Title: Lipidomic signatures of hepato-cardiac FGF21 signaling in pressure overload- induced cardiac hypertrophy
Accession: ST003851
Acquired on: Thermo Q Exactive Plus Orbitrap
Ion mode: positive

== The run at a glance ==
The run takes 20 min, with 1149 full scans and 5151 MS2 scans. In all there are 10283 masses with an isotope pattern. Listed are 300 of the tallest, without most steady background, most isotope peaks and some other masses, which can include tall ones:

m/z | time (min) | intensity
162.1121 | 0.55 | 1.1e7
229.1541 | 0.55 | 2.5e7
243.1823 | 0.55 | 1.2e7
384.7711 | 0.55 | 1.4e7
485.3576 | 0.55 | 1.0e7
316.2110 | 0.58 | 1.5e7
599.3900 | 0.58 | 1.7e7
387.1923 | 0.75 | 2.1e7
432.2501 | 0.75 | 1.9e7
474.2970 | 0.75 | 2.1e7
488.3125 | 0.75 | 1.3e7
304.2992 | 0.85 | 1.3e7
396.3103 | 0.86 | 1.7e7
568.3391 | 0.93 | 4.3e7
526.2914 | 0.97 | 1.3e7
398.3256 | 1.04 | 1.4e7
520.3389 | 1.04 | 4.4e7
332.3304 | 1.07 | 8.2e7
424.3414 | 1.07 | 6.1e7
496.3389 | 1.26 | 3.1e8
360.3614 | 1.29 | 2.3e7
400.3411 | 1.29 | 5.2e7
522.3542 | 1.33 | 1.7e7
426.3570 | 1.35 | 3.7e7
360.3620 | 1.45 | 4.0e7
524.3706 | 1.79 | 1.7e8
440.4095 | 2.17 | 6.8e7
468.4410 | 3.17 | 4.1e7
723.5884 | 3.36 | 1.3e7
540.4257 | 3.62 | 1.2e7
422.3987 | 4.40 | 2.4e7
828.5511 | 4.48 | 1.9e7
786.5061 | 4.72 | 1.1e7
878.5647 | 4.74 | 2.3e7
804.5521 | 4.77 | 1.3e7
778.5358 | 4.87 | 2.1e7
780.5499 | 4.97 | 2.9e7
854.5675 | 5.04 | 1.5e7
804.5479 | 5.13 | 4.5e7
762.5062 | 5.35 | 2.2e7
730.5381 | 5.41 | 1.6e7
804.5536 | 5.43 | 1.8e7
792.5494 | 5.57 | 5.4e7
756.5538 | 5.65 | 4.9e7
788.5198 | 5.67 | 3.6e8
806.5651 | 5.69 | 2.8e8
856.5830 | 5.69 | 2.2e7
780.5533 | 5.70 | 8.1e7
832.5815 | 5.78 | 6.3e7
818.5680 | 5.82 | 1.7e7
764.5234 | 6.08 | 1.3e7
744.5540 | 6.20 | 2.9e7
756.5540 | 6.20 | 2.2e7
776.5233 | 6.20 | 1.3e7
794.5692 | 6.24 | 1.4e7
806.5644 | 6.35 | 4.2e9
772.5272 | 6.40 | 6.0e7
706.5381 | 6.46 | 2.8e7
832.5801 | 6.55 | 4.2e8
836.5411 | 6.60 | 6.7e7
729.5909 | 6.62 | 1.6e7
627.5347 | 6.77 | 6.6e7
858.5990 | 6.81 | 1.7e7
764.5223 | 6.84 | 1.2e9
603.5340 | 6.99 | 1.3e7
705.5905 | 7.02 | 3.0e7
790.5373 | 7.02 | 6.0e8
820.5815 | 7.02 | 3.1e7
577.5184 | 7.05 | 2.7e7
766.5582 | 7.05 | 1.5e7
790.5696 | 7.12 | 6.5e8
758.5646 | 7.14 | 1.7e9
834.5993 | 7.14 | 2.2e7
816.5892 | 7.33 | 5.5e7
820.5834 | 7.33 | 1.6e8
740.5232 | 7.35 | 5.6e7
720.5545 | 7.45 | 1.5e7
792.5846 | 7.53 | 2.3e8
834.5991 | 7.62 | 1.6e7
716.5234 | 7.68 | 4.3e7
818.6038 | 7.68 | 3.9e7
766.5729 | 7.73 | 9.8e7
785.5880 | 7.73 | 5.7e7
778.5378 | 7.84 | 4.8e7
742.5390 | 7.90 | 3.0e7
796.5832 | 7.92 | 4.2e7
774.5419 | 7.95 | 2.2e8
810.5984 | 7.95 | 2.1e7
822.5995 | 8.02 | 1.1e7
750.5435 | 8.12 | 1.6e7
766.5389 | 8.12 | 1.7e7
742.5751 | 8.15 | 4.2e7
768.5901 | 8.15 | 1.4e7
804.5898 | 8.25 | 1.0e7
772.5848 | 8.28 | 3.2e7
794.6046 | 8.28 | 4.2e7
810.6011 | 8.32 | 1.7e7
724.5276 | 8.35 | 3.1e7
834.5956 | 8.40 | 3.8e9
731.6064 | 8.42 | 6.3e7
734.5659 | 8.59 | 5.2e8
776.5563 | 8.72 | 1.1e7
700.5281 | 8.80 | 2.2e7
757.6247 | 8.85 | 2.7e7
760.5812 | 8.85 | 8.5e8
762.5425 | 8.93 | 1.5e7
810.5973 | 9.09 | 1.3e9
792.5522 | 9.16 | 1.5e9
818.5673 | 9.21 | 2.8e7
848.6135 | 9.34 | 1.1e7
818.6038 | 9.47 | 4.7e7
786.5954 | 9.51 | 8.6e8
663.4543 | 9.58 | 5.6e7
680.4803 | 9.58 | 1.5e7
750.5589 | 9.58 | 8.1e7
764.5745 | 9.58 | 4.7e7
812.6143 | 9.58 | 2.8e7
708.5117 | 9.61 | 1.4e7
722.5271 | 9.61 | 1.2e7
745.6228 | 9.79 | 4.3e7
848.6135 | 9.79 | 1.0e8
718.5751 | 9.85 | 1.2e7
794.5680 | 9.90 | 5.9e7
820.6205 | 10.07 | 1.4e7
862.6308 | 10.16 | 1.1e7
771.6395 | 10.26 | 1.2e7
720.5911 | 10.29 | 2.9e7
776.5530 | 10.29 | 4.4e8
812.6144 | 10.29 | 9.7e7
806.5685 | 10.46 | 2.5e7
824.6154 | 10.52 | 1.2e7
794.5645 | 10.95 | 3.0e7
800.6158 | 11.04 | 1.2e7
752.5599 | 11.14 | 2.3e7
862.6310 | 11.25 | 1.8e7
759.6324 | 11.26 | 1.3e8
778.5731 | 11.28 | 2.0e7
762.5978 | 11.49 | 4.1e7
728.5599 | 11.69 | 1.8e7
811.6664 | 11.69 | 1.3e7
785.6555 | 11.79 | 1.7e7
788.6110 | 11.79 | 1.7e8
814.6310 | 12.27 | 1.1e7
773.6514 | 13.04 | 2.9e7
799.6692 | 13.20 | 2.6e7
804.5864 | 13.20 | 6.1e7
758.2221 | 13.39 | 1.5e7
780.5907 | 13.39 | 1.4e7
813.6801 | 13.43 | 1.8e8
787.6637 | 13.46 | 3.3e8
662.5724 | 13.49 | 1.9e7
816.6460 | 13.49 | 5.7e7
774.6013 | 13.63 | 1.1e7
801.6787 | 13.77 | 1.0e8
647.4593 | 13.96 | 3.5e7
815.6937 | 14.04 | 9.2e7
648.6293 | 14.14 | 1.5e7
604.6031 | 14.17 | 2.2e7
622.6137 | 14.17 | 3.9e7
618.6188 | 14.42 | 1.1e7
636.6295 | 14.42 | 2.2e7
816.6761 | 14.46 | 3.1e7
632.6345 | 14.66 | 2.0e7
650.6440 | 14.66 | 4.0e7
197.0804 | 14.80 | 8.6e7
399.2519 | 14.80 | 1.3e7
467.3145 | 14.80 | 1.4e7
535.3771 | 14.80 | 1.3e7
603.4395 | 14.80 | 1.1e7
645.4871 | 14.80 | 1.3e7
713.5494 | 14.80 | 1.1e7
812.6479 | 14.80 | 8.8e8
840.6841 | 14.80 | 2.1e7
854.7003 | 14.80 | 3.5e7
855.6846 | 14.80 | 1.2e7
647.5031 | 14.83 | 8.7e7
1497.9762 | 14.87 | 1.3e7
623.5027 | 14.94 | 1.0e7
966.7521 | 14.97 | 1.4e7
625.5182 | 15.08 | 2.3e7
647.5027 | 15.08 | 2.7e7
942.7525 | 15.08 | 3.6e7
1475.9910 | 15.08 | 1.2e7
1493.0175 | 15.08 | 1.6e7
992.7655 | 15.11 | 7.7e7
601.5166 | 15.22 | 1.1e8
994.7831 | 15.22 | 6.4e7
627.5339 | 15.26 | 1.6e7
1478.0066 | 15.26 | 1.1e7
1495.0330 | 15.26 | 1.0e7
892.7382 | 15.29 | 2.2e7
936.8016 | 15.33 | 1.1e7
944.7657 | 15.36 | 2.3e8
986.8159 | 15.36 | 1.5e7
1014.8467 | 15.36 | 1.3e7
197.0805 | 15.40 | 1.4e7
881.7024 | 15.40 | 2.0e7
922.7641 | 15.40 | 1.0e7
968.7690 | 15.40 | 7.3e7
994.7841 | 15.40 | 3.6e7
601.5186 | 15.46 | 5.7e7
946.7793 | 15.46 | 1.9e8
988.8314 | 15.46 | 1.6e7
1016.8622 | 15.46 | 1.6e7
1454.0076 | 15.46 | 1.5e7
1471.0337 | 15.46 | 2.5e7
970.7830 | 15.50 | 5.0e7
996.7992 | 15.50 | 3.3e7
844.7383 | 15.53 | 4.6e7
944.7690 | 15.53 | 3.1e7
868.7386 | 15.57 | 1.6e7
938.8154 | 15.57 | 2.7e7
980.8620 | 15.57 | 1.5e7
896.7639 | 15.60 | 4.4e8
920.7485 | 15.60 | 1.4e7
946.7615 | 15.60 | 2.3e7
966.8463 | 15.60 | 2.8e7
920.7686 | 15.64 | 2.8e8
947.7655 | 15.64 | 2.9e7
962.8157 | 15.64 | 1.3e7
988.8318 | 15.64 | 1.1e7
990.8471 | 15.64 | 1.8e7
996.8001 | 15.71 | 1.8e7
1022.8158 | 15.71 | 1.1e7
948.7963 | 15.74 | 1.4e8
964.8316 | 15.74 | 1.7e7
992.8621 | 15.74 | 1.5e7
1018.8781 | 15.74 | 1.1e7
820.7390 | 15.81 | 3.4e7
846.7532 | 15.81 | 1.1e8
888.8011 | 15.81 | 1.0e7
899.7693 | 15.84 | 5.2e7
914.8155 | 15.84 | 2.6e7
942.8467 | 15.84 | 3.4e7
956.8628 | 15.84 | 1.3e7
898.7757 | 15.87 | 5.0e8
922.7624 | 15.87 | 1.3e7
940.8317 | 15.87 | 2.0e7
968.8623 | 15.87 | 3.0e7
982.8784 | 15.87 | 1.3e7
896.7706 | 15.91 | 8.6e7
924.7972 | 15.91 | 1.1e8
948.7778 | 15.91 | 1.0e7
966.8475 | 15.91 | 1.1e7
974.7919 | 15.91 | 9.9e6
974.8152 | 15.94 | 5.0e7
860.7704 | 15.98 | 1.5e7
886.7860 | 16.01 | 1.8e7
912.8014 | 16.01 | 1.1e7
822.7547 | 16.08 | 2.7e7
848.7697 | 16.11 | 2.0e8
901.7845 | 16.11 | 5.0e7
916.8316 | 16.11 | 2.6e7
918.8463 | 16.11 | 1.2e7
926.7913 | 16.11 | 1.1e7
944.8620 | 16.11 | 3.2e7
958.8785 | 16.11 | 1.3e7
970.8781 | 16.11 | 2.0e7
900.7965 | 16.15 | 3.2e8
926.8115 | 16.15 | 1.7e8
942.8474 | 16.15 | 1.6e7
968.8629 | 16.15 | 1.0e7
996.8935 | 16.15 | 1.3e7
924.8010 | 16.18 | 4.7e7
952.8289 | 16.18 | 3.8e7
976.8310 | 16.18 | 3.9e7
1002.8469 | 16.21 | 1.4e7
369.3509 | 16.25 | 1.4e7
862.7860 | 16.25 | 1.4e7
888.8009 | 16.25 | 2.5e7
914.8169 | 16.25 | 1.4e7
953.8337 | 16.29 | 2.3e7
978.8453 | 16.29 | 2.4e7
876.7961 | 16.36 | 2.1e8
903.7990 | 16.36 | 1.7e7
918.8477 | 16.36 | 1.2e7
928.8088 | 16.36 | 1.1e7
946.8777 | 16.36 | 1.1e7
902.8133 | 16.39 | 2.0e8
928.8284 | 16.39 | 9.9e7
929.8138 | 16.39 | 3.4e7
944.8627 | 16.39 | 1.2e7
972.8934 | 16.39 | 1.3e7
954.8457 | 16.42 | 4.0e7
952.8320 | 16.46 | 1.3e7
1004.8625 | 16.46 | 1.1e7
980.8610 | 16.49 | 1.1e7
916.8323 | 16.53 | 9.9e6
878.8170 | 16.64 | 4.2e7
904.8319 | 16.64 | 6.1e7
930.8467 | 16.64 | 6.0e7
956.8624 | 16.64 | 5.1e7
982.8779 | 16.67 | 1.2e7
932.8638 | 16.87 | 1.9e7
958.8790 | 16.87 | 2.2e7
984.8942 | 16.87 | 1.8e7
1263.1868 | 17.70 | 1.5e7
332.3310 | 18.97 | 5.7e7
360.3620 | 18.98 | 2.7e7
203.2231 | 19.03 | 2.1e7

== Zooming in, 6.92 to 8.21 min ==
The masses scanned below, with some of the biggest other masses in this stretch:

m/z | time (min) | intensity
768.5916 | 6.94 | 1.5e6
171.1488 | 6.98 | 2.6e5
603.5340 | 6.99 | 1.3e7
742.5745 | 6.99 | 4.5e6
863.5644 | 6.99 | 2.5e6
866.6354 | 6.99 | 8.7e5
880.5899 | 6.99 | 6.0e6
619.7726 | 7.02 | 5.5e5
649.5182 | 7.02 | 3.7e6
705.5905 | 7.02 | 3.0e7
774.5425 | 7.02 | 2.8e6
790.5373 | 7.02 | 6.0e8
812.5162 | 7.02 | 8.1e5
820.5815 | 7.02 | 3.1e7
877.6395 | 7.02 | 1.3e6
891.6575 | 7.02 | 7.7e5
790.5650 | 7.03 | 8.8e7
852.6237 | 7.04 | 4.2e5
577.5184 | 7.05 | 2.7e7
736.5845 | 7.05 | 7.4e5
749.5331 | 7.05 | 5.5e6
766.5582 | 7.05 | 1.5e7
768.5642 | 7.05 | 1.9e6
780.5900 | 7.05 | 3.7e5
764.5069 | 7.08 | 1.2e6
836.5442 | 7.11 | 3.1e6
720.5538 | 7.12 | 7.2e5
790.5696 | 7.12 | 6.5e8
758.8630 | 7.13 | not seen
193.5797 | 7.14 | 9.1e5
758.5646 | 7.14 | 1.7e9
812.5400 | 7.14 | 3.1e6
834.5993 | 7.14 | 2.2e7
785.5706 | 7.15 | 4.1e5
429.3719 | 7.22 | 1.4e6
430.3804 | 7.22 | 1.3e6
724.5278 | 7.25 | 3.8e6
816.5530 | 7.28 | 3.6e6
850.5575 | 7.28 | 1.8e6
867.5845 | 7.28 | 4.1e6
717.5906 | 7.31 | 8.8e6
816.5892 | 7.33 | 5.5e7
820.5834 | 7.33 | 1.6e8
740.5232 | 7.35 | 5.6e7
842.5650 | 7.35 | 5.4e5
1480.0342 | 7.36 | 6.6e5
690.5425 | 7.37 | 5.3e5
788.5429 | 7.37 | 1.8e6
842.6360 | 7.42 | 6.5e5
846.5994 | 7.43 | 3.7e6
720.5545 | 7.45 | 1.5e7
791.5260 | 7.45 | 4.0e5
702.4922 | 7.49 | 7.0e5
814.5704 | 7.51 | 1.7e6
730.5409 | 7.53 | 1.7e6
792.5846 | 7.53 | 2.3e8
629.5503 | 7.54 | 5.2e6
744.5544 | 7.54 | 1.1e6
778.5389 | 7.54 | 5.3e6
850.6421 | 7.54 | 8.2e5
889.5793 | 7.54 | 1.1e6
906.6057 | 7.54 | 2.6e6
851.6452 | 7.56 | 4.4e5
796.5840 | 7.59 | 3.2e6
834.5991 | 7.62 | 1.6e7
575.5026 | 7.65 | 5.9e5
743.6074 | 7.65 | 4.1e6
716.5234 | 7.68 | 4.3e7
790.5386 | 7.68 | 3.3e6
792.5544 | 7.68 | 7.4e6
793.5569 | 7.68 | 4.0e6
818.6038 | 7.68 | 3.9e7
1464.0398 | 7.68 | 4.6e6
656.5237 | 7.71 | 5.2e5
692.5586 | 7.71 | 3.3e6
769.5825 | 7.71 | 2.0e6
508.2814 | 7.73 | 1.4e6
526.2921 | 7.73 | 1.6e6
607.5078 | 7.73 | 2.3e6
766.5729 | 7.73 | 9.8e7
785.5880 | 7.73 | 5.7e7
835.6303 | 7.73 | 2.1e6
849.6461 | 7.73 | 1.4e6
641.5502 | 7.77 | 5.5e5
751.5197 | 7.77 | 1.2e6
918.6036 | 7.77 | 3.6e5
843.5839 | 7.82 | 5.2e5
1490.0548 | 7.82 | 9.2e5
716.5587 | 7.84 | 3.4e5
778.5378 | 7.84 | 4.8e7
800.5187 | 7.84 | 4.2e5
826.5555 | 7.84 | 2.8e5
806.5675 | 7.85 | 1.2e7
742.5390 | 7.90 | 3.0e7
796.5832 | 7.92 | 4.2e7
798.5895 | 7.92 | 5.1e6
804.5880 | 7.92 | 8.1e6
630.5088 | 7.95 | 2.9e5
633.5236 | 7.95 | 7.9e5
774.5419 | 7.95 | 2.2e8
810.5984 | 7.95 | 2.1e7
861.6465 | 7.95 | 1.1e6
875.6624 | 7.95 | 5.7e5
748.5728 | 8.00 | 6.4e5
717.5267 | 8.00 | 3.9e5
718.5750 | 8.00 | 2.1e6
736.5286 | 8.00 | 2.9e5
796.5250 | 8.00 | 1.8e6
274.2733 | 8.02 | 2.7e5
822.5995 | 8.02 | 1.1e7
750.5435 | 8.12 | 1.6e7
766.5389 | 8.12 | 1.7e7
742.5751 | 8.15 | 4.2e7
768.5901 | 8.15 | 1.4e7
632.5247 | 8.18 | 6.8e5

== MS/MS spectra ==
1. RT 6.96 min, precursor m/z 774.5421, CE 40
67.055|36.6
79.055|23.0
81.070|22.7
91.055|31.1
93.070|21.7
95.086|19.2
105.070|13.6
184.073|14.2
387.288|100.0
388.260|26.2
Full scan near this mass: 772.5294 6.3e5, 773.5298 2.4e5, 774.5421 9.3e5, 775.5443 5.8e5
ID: Composition C45H77NO7P+; not identified further. Confidence 0.92. Class: Glycerophospholipids.
Annotated peaks:
  388.260 = C20H39NO4P+
  387.288 = C25H39O3+
  184.073 = C5H15NO4P+
  105.070 = C8H9+
  95.086 = C7H11+
  93.070 = C7H9+
  91.055 = C7H7+
  81.070 = C6H9+
  79.055 = C6H7+
  67.055 = C5H7+

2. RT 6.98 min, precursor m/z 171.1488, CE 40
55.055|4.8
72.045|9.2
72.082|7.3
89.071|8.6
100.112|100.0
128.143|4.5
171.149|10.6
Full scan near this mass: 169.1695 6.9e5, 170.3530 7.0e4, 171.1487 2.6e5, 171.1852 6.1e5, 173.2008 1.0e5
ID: Likely formula C9H18N2O ([M+H]+, ion C9H19N2O+). Confidence 0.87. The spectrum may be mixed.
Structure candidates for C9H18N2O [M+H]+, most likely first:
  2-amino-N-cyclohexylpropanamide, CC(N)C(=O)NC1CCCCC1 21%
  none of these 79%
Annotated peaks:
  171.149 = precursor
  128.143 = C8H18N+ (HNCO lost)
  100.112 = C6H14N+ (C3H5NO lost)
  89.071 = C3H9N2O+ (C6H10 lost)
  72.082 = C4H10N+ (C5H9NO lost)
  72.045 = C3H6NO+ (C6H13N lost)
  55.055 = C4H7+ (C5H12N2O lost)

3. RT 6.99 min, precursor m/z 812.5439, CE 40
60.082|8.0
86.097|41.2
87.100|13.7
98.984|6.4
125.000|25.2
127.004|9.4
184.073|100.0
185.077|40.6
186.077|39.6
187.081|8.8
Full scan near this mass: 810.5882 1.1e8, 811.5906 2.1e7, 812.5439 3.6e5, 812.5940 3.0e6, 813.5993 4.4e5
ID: Composition C44H79NO10P+; not identified further. Confidence 0.95. Class: Glycerophospholipids. A better scan would help confirm this. The spectrum may be mixed.
Annotated peaks:
  186.077 = C8H12NO4+
  184.073 = C5H15NO4P+
  127.004 = C5H3O4+
  125.000 = C2H6O4P+
  98.984 = H4O4P+
  86.097 = C5H12N+
  60.082 = C3H10N+

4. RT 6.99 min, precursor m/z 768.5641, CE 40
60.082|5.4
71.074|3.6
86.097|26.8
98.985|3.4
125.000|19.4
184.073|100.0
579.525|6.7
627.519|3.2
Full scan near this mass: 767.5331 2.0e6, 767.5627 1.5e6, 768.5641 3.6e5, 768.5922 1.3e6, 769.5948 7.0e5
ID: Fragments with one fitting formula: 86.097 C5H12N+, 60.082 C3H10N+. No confident formula. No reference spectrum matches. The spectrum may be mixed.

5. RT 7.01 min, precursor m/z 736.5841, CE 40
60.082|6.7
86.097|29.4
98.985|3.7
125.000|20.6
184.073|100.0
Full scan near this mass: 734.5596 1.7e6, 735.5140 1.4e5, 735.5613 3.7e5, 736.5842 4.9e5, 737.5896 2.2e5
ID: A weak lead: PC O-32:0;O, C40H82NO8P, [M+H]+. Confidence 0.66.
Annotated peaks:
  184.073 = C5H15NO4P+
  125.000 = C2H6O4P+
  86.097 = C5H12N+
  60.082 = C3H10N+

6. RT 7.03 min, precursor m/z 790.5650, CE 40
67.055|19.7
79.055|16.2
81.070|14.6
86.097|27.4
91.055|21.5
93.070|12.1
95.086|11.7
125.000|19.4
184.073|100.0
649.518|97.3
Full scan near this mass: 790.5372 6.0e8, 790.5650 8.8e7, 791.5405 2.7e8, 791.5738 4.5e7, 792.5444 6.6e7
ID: Fragments with one fitting formula: 95.086 C7H11+, 93.070 C7H9+, 91.055 C7H7+, 86.097 C5H12N+, 81.070 C6H9+, 79.055 C6H7+, 67.055 C5H7+. Possible markers: 91.055 (benzyl or tropylium). No confident formula. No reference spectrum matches. The spectrum may be mixed.

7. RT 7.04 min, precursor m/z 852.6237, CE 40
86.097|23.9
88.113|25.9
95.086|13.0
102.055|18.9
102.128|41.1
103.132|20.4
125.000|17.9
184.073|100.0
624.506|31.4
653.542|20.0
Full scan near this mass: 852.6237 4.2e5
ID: Fragments with one fitting formula: 102.128 C6H16N+, 102.055 C4H8NO2+, 95.086 C7H11+, 88.113 C5H14N+, 86.097 C5H12N+. No confident formula. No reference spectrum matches.

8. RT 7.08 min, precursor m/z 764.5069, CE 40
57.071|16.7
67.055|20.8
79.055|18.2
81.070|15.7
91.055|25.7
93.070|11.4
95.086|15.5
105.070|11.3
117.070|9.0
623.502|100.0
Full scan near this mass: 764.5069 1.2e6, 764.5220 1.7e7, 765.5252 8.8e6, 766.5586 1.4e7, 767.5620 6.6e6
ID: Fragments with one fitting formula: 117.070 C9H9+, 105.070 C8H9+, 95.086 C7H11+, 93.070 C7H9+, 91.055 C7H7+, 81.070 C6H9+, 79.055 C6H7+, 67.055 C5H7+, 57.071 C4H9+. Possible markers: 91.055 (benzyl or tropylium). No confident formula. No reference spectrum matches. The spectrum may be mixed.

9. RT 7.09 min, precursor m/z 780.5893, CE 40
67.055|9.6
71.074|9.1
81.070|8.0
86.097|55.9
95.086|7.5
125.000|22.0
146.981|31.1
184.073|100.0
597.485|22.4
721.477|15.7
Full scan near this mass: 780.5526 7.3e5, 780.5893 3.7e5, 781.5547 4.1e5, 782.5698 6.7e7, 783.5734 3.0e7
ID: Likely formula C45H82NO7P ([M+H]+, ion C45H83NO7P+). Confidence 0.87. Class: Glycerophospholipids. The spectrum may be mixed.
Annotated peaks:
  597.485 = C32H70O7P+ (C13H13N lost)
  184.073 = C5H15NO4P+
  125.000 = C2H6O4P+
  95.086 = C7H11+
  86.097 = C5H12N+
  81.070 = C6H9+
  67.055 = C5H7+

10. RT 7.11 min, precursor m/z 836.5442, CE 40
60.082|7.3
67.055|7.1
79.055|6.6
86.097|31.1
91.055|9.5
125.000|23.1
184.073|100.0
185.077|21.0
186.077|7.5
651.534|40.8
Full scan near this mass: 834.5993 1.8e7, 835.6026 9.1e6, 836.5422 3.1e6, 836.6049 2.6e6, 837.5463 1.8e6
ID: Likely formula C46H78NO10P ([M+H]+, ion C46H79NO10P+). Confidence 0.91. Class: Glycerophospholipids. A better scan would help confirm this. The spectrum may be mixed.
Annotated peaks:
  184.073 = C5H15NO4P+
  125.000 = C2H6O4P+
  91.055 = C7H7+
  86.097 = C5H12N+
  79.055 = C6H7+
  67.055 = C5H7+
  60.082 = C3H10N+

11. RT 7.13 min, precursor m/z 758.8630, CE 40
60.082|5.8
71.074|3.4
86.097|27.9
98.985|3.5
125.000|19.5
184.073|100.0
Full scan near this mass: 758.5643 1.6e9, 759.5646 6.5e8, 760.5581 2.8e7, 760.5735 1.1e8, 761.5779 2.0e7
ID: Fragments with one fitting formula: 86.097 C5H12N+, 60.082 C3H10N+. No confident formula. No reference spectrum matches.

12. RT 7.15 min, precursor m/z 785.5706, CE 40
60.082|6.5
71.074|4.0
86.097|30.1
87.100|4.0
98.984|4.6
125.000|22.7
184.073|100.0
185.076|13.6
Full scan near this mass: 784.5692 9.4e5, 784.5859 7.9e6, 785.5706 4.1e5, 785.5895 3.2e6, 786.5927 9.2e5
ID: Fragments with one fitting formula: 86.097 C5H12N+, 60.082 C3H10N+. No confident formula. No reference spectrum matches. The spectrum may be mixed.

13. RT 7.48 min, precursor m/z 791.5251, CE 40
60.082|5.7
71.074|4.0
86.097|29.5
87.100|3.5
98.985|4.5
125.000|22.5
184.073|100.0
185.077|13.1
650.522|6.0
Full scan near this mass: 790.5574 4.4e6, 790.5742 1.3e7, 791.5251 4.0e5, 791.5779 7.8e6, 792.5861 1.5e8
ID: Ion formula probably C41H77NO11P+. The selected precursor is its M+1 isotope peak. Confidence 0.79. The spectrum may be mixed.

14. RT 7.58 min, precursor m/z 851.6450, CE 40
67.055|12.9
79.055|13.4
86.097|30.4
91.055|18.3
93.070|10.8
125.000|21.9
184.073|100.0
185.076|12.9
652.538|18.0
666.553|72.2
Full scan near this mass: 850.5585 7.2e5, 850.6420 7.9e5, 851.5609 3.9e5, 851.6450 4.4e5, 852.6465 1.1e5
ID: Fragments with one fitting formula: 93.070 C7H9+, 91.055 C7H7+, 86.097 C5H12N+, 79.055 C6H7+, 67.055 C5H7+. Possible markers: 91.055 (benzyl or tropylium). No confident formula. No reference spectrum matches.

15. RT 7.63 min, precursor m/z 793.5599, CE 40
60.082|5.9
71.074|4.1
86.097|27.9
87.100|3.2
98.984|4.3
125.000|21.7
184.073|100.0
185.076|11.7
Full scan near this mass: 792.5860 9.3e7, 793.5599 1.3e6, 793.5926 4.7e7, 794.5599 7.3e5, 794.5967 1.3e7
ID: Ion formula probably C45H79NO8P+. The spectrum may be mixed.

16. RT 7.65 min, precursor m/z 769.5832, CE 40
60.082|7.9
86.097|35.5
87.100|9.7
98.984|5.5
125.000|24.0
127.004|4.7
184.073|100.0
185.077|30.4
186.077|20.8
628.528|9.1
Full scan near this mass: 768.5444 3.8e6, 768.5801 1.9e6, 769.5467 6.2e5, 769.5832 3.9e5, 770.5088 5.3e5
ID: Fragments with one fitting formula: 86.097 C5H12N+, 60.082 C3H10N+. No confident formula. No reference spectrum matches. The spectrum may be mixed.

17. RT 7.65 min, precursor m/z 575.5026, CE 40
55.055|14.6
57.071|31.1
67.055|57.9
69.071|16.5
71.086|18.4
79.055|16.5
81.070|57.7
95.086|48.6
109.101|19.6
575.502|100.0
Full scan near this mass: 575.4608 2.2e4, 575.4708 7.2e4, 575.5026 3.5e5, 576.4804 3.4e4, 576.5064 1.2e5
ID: Composition C37H67O4+; not identified further. Confidence 1.00. Class: Glycerolipids.
Annotated peaks:
  575.502 = precursor
  109.101 = C8H13+
  95.086 = C7H11+
  81.070 = C6H9+
  79.055 = C6H7+
  71.086 = C5H11+
  69.071 = C5H9+
  67.055 = C5H7+
  57.071 = C4H9+
  55.055 = C4H7+

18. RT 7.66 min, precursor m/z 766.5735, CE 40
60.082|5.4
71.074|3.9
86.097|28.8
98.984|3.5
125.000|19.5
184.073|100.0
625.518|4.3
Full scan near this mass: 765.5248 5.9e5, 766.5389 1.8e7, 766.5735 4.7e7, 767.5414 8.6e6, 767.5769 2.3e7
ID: Level 3: PC O-36:5 | C44H80NO7P | [M+H]+. Sum composition; the individual chains are not resolved.
Annotated peaks:
  184.073 = C5H15NO4P+
  125.000 = C2H6O4P+
  86.097 = C5H12N+
  60.082 = C3H10N+

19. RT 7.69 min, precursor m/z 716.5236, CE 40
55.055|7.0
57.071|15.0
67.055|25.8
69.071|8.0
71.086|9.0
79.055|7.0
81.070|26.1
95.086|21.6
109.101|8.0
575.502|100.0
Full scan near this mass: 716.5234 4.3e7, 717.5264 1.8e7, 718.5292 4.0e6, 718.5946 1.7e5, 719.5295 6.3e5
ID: phosphatidylethanolamine; PE 34:2; C39H74NO8P; [M+H]+.
Annotated peaks:
  575.502 = C37H67O4+ (C2H8NO4P lost)
  109.101 = C8H13+
  95.086 = C7H11+
  81.070 = C6H9+
  79.055 = C6H7+
  71.086 = C5H11+
  69.071 = C5H9+
  67.055 = C5H7+
  57.071 = C4H9+
  55.055 = C4H7+

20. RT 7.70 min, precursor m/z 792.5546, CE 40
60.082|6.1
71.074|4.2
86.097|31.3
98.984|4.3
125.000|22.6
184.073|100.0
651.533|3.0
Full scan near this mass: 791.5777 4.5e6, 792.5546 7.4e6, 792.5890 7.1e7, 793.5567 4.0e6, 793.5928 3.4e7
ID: Ion formula probably C45H79NO8P+.
Annotated peaks:
  184.073 = C5H15NO4P+
  125.000 = C2H6O4P+
  98.984 = H4O4P+
  86.097 = C5H12N+
  60.082 = C3H10N+

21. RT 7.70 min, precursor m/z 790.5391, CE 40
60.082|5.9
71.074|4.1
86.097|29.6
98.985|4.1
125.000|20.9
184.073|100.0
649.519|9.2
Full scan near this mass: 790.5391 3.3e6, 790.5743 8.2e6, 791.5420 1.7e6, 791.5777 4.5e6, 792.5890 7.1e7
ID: Composition C45H77NO8P+; not identified further. Confidence 1.00.
Annotated peaks:
  184.073 = C5H15NO4P+
  125.000 = C2H6O4P+
  98.985 = H4O4P+
  86.097 = C5H12N+
  60.082 = C3H10N+

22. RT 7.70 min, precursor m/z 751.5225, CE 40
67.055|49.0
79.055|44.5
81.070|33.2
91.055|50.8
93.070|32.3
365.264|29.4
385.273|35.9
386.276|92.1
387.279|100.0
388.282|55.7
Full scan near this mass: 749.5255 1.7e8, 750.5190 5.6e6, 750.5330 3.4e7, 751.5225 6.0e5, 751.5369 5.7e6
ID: Fragments with one fitting formula: 93.070 C7H9+, 91.055 C7H7+, 81.070 C6H9+, 79.055 C6H7+, 67.055 C5H7+. Possible markers: 91.055 (benzyl or tropylium). Ranked ion formulas (unconfirmed): C38H76N2O10P+ 0.10. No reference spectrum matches. The spectrum may be mixed.

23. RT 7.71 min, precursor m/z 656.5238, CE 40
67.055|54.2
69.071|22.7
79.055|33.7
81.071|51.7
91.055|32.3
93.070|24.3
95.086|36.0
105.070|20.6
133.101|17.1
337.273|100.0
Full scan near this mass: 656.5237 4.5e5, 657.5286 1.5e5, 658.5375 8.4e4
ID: Likely formula C41H66O5 ([M+NH4]+, ion C41H70NO5+). Confidence 0.94.
Annotated peaks:
  337.273 = C21H37O3+
  133.101 = C10H13+
  105.070 = C8H9+
  95.086 = C7H11+
  93.070 = C7H9+
  91.055 = C7H7+
  81.071 = C6H9+
  79.055 = C6H7+
  69.071 = C5H9+
  67.055 = C5H7+

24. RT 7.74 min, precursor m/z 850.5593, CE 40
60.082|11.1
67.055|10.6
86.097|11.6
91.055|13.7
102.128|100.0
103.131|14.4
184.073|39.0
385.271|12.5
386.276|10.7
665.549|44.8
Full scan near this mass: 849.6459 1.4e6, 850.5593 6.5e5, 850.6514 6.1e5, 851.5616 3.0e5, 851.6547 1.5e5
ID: phosphatidylserine; PS 41:6; C47H80NO10P; [M+H]+. Sum composition; the individual chains are not resolved.
Annotated peaks:
  385.271 = C18H42O6P+
  102.128 = C6H16N+
  91.055 = C7H7+
  67.055 = C5H7+

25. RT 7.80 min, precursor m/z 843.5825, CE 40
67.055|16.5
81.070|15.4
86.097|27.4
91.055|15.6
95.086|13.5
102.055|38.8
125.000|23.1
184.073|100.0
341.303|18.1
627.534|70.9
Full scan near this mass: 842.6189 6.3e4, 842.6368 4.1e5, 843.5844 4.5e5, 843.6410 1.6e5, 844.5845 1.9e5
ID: A weak lead: PS 39:4, C45H80NO10P, [M+NH4]+. This ion alone may not settle the call. Confidence 0.51.
Annotated peaks:
  184.073 = C5H15NO4P+
  125.000 = C2H6O4P+
  102.055 = C4H8NO2+
  95.086 = C7H11+
  91.055 = C7H7+
  86.097 = C5H12N+
  81.070 = C6H9+
  67.055 = C5H7+

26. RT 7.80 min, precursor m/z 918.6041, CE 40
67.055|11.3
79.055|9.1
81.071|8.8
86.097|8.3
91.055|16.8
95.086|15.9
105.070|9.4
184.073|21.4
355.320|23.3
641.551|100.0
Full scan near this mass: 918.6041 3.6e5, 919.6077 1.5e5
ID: Composition C48H89NO13P+; not identified further. Confidence 0.99. Class: Glycerophospholipids.
Annotated peaks:
  641.551 = C42H73O4+
  355.320 = C22H43O3+
  184.073 = C5H15NO4P+
  105.070 = C8H9+
  95.086 = C7H11+
  91.055 = C7H7+
  81.071 = C6H9+
  79.055 = C6H7+
  67.055 = C5H7+

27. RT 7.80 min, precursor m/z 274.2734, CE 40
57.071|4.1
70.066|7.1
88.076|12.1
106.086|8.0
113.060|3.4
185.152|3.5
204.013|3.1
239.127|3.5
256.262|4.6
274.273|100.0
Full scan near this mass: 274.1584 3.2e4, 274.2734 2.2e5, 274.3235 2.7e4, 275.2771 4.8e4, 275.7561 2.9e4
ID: Likely formula C16H35NO2 ([M+H]+, ion C16H36NO2+). Confidence 0.84.
Structure candidates, most likely first:
  Lauryldiethanolamine, CCCCCCCCCCCCN(CCO)CCO as [M+H]+ 33%
  Palmitic acid, CCCCCCCCCCCCCCCC(=O)O as [M+NH4]+ 24%
  none of these 43%
Annotated peaks:
  274.273 = precursor
  106.086 = C4H12NO2+ (C12H24 lost)
  88.076 = C4H10NO+ (C12H26O lost)
  70.066 = C4H8N+
  57.071 = C4H9+

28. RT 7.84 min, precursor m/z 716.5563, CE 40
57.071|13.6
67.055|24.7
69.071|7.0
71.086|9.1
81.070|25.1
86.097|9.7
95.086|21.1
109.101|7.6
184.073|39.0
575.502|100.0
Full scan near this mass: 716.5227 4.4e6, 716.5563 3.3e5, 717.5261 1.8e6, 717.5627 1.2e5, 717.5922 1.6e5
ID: Ranked ion formulas (unconfirmed): C40H79NO7P+ 0.76. If right, neutral C40H78NO7P, [M+H]+. Under C40H79NO7P+: assigned product ions: 575.502 C37H67O4+, 184.073 C5H15NO4P+, 109.101 C8H13+, 95.086 C7H11+, 86.097 C5H12N+, 81.070 C6H9+, 71.086 C5H11+, 69.071 C5H9+, 67.055 C5H7+, 57.071 C4H9+. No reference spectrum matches. The spectrum may be mixed.

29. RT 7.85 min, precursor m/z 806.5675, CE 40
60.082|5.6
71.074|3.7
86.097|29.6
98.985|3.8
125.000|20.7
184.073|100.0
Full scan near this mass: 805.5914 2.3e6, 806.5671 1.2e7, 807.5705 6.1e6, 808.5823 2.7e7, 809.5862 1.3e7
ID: [M+H]+ of PC 38:6, C46H80NO8P. Confidence 0.99.
Annotated peaks:
  184.073 = C5H15NO4P+
  125.000 = C2H6O4P+
  86.097 = C5H12N+
  60.082 = C3H10N+

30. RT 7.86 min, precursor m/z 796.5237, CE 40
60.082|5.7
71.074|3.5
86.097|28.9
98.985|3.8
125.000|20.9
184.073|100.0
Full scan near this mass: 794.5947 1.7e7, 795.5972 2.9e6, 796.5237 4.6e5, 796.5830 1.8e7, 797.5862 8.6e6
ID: Composition C45H76NNaO7P+; not identified further. Confidence 0.92. Class: Glycerophospholipids. This ion alone may not settle the call.
Annotated peaks:
  86.097 = C5H12N+
  60.082 = C3H10N+

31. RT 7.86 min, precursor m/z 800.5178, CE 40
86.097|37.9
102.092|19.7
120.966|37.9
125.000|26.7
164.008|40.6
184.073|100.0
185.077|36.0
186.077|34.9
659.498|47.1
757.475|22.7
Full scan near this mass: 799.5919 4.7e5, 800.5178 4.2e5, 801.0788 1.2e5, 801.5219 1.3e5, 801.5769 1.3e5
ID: Composition C44H76NNaO8P+; not identified further. Confidence 0.95. Class: Glycerophospholipids. This ion alone may not settle the call.
Annotated peaks:
  186.077 = C8H12NO4+
  164.008 = C2H8NNaO4P+
  102.092 = C5H12NO+
  86.097 = C5H12N+

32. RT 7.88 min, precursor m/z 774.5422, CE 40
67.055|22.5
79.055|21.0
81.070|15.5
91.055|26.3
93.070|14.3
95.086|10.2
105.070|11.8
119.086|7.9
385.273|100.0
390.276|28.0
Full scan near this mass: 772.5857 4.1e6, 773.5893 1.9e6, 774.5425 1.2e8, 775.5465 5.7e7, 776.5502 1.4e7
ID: Composition C45H77NO7P+; not identified further. Confidence 0.94. Class: Glycerophospholipids.
Annotated peaks:
  390.276 = C20H41NO4P+
  119.086 = C9H11+
  105.070 = C8H9+
  95.086 = C7H11+
  93.070 = C7H9+
  91.055 = C7H7+
  81.070 = C6H9+
  79.055 = C6H7+
  67.055 = C5H7+

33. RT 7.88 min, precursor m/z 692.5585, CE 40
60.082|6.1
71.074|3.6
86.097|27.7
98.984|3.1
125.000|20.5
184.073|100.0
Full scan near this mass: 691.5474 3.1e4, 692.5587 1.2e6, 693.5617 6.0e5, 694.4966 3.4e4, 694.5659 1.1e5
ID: [M+H]+ of PC O-30:0, C38H78NO7P (rule-based lipid annotation).
Annotated peaks:
  184.073 = C5H15NO4P+
  125.000 = C2H6O4P+
  86.097 = C5H12N+
  60.082 = C3H10N+

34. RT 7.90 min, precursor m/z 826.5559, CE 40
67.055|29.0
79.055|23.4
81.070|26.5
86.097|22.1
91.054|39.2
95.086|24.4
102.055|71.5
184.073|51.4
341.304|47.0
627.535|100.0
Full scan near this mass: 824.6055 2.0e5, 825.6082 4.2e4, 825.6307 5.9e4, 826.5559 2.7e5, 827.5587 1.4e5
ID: Elutes with scan 25, and the two masses fit one molecule, C45H80NO10P, as [M+NH4]+ there and [M+H]+ here. So this ion is probably C45H81NO10P+.
Annotated peaks:
  627.535 = C41H71O4+ (C4H10NO6P lost)
  184.073 = C5H15NO4P+
  102.055 = C4H8NO2+
  95.086 = C7H11+
  91.054 = C7H7+
  86.097 = C5H12N+
  81.070 = C6H9+
  79.055 = C6H7+
  67.055 = C5H7+

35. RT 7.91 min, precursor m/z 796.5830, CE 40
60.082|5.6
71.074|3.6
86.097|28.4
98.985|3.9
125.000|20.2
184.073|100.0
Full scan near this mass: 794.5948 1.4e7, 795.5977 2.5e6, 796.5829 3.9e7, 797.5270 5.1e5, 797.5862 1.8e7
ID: Composition C45H83NO8P+; not identified further. Confidence 0.94. Class: Glycerophospholipids.
Annotated peaks:
  184.073 = C5H15NO4P+
  125.000 = C2H6O4P+
  86.097 = C5H12N+
  60.082 = C3H10N+

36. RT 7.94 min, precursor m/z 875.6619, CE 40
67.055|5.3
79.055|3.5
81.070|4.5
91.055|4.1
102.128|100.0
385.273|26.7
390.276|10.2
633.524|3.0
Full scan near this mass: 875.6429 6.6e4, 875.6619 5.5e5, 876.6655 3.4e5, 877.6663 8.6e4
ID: Fragments with one fitting formula: 102.128 C6H16N+, 67.055 C5H7+. No confident formula. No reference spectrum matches.

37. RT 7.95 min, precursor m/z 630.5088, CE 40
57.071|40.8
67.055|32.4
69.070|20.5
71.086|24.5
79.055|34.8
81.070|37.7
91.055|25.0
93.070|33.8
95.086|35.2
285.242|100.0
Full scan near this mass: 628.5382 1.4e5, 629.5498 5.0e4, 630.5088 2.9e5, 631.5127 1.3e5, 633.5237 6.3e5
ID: Ion formula probably C39H68NO5+.
Annotated peaks:
  285.242 = C17H33O3+
  95.086 = C7H11+
  93.070 = C7H9+
  91.055 = C7H7+
  81.070 = C6H9+
  79.055 = C6H7+
  71.086 = C5H11+
  69.070 = C5H9+
  67.055 = C5H7+
  57.071 = C4H9+

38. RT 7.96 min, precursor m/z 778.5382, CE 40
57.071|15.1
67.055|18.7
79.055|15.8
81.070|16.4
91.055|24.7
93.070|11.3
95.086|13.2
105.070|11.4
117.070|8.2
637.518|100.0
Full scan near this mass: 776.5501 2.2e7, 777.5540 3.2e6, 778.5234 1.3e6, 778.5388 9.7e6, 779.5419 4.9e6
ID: [M+H]+ of PE 39:6, C44H76NO8P (rule-based lipid annotation). Sum composition; the individual chains are not resolved.
Annotated peaks:
  117.070 = C9H9+
  105.070 = C8H9+
  95.086 = C7H11+
  93.070 = C7H9+
  91.055 = C7H7+
  81.070 = C6H9+
  79.055 = C6H7+
  67.055 = C5H7+
  57.071 = C4H9+

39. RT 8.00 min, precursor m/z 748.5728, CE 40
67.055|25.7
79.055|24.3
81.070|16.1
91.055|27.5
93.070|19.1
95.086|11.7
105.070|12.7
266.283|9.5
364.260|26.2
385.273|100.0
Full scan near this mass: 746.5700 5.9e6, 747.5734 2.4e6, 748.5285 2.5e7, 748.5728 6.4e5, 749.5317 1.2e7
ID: Ranked ion formulas (unconfirmed): C44H78NO8+ 0.72. If right, neutral C44H77NO8, [M+H]+. Under C44H78NO8+: fragments: 385.273 C25H37O3+, 105.070 C8H9+, 95.086 C7H11+, 93.070 C7H9+, 91.055 C7H7+, 81.070 C6H9+, 79.055 C6H7+, 67.055 C5H7+. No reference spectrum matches. The spectrum may be mixed.

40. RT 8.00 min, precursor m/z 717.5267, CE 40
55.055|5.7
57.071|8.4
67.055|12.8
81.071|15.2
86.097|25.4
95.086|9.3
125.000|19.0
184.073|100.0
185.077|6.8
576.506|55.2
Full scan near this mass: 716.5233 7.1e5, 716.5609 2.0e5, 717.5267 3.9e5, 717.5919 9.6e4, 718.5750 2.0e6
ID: Composition C39H75NO8P+; not identified further. Confidence 0.97. Class: Glycerophospholipids. The selected precursor is its M+1 isotope peak.

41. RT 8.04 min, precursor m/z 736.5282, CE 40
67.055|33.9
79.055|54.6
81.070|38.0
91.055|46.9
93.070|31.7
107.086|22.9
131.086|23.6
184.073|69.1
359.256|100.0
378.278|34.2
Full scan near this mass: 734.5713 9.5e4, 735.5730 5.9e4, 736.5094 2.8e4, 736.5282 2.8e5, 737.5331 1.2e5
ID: Level 3: PC O-34:6 | C42H74NO7P | [M+H]+. Only the total of carbons and double bonds is known.
Annotated peaks:
  378.278 = C19H41NO4P+
  184.073 = C5H15NO4P+
  131.086 = C10H11+
  107.086 = C8H11+
  93.070 = C7H9+
  91.055 = C7H7+
  81.070 = C6H9+
  79.055 = C6H7+
  67.055 = C5H7+

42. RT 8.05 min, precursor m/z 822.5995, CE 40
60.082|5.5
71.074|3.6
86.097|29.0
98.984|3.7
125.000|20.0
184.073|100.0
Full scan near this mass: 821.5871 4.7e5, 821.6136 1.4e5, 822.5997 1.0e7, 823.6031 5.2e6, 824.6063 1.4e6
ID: Composition C47H85NO8P+; not identified further. Confidence 0.99. Class: Glycerophospholipids.
Annotated peaks:
  184.073 = C5H15NO4P+
  125.000 = C2H6O4P+
  86.097 = C5H12N+
  60.082 = C3H10N+

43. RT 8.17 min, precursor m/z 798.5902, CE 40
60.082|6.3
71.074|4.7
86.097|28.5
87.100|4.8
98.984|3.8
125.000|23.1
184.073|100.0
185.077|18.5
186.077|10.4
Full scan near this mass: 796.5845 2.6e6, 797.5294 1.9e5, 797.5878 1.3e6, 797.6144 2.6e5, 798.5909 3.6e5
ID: Ion formula probably C45H83NO8P+.

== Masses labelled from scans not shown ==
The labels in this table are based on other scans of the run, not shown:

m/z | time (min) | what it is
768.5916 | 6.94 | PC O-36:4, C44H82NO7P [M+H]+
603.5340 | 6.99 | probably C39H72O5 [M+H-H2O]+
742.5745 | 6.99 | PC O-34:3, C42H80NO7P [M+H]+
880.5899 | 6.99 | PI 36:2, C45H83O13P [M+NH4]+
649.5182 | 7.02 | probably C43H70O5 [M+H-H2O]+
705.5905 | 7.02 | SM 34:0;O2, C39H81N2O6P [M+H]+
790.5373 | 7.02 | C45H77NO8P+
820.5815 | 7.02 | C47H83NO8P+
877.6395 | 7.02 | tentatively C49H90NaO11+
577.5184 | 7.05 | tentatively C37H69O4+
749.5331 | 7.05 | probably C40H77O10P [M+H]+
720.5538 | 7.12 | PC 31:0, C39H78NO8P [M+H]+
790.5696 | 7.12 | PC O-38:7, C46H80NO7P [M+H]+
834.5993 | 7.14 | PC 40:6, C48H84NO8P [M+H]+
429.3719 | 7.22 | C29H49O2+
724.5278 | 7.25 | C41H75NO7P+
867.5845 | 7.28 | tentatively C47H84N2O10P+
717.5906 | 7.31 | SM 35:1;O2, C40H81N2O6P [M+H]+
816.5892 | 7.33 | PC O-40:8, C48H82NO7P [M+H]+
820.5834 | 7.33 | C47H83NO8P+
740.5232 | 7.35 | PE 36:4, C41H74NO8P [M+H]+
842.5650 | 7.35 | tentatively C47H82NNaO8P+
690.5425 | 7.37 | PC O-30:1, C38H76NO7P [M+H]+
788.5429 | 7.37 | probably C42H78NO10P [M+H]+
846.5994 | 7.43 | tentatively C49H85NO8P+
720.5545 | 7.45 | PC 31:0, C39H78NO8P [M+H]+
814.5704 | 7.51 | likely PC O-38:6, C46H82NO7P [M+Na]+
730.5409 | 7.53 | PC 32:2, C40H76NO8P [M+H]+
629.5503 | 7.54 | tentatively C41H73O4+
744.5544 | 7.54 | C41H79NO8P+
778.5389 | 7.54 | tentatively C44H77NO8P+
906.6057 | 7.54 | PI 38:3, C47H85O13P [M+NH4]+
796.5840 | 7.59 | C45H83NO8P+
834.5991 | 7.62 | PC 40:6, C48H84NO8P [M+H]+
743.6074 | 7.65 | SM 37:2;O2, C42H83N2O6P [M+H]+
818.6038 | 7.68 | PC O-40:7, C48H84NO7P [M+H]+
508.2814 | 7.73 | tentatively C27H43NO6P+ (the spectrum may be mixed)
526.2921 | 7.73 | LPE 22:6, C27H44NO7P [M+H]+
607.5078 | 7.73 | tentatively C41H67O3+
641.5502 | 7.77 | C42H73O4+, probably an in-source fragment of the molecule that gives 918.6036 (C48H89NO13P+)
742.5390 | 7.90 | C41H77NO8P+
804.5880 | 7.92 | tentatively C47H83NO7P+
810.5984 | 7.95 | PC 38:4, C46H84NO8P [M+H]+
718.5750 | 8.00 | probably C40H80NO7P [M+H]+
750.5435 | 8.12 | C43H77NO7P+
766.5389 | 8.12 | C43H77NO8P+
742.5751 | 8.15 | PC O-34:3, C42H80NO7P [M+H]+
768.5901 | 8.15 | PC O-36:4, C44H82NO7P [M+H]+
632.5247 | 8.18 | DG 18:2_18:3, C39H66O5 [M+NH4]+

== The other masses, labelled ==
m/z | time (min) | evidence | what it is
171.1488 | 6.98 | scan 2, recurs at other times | probably C9H18N2O [M+H]+ (the spectrum may be mixed) (perhaps background, or a peak's tail)
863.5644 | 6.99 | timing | probably [M+H]+ of the molecule that gives 880.5899 (PI 36:2)
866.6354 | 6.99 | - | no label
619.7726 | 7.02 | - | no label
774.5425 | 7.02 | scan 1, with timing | C45H77NO7P+, though it may just be [M+K]+ of the molecule that gives 736.5845 (tentatively PC O-32:0;O)
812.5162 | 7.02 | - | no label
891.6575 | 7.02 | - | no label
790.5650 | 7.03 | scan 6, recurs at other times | no label (perhaps background, or a peak's tail)
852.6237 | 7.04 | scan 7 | no label
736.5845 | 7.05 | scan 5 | tentatively PC O-32:0;O, C40H82NO8P [M+H]+
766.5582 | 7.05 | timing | probably [M+NH4]+ of the molecule that gives 749.5331 (C40H77O10P)
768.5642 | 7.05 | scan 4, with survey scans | probably an isotope peak of 766.5582
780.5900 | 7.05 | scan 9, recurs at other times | probably C45H82NO7P [M+H]+ (the spectrum may be mixed) (perhaps background, or a peak's tail)
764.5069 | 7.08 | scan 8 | no label
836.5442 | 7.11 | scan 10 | probably C46H78NO10P [M+H]+ (the spectrum may be mixed)
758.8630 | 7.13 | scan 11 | no label
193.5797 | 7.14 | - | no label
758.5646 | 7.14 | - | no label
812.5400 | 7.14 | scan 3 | probably C44H79NO10P+ (the spectrum may be mixed)
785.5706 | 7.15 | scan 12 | no label
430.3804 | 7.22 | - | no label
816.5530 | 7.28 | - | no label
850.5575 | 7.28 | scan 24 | PS 41:6, C47H80NO10P [M+H]+
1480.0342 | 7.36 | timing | probably [2M+H]+ of the molecule that gives 740.5232 (PE 36:4)
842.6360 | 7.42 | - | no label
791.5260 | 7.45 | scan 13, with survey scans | probably an isotope peak of 790.5224
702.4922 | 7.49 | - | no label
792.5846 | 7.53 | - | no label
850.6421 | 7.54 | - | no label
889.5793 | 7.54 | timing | probably [M+H]+ of the molecule that gives 906.6057 (PI 38:3)
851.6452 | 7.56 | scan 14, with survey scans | probably an isotope peak of 850.6421
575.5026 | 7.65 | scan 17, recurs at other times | C37H67O4+ (perhaps background, or a peak's tail)
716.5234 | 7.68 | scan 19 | PE 34:2, C39H74NO8P [M+H]+
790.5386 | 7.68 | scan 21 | C45H77NO8P+
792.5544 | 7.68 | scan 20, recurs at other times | tentatively C45H79NO8P+ (perhaps background, or a peak's tail)
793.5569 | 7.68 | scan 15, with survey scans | probably an isotope peak of 792.5544
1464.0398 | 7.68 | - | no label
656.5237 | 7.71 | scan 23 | probably C41H66O5 [M+NH4]+
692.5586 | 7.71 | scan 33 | PC O-30:0, C38H78NO7P [M+H]+
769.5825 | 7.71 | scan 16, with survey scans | probably an isotope peak of 766.5729
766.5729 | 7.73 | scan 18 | PC O-36:5, C44H80NO7P [M+H]+
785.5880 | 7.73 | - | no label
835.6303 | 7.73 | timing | probably [M+NH4]+ of the molecule that gives 818.6038 (PC O-40:7)
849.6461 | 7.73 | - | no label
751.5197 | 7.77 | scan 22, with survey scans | probably an isotope peak of 748.5232
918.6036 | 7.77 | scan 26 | C48H89NO13P+
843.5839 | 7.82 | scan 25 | tentatively PS 39:4, C45H80NO10P [M+NH4]+
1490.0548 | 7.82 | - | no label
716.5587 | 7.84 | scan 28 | no label
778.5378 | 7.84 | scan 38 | PE 39:6, C44H76NO8P [M+H]+
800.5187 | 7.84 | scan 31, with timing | probably [M+Na]+ of the molecule that gives 778.5378 (PE 39:6)
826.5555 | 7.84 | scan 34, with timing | probably [M+H]+ of the molecule that gives 843.5839 (tentatively PS 39:4)
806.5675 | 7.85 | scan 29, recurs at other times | PC 38:6, C46H80NO8P [M+H]+ (perhaps background, or a peak's tail)
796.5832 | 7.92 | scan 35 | C45H83NO8P+
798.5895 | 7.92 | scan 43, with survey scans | probably an isotope peak of 796.5832
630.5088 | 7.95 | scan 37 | tentatively C39H68NO5+
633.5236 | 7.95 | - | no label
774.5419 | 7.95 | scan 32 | C45H77NO7P+
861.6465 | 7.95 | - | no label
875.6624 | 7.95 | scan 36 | no label
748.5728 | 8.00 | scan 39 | no label
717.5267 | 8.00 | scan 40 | perhaps an isotope peak of C39H75NO8P+
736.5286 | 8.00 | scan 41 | PC O-34:6, C42H74NO7P [M+H]+
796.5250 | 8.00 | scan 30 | probably C45H76NNaO7P+
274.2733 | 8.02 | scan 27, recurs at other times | probably C16H35NO2 [M+H]+ (perhaps background, or a peak's tail)
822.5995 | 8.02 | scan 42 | C47H85NO8P+

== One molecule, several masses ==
- At 6.99 min, 2 masses probably come from one molecule, PI 36:2 (C45H83O13P): 880.5899 [M+NH4]+ and 863.5644 [M+H]+.
- At 7.05 min, 2 masses probably come from one molecule, C40H77O10P: 749.5331 [M+H]+ and 766.5582 [M+NH4]+.
- At 7.35 min, 2 masses probably come from one molecule, PE 36:4 (C41H74NO8P): 740.5232 [M+H]+ and 1480.0342 [2M+H]+.
- At 7.54 min, 2 masses probably come from one molecule, PI 38:3 (C47H85O13P): 906.6057 [M+NH4]+ and 889.5793 [M+H]+.
- At 7.68 min, 2 masses probably come from one molecule, PC O-40:7 (C48H84NO7P): 818.6038 [M+H]+ and 835.6303 [M+NH4]+.
- At 7.82 min, 2 masses probably come from one molecule, tentatively PS 39:4 (C45H80NO10P): 843.5839 [M+NH4]+ and 826.5555 [M+H]+.
- At 7.84 min, 2 masses probably come from one molecule, PE 39:6 (C44H76NO8P): 778.5378 [M+H]+ and 800.5187 [M+Na]+.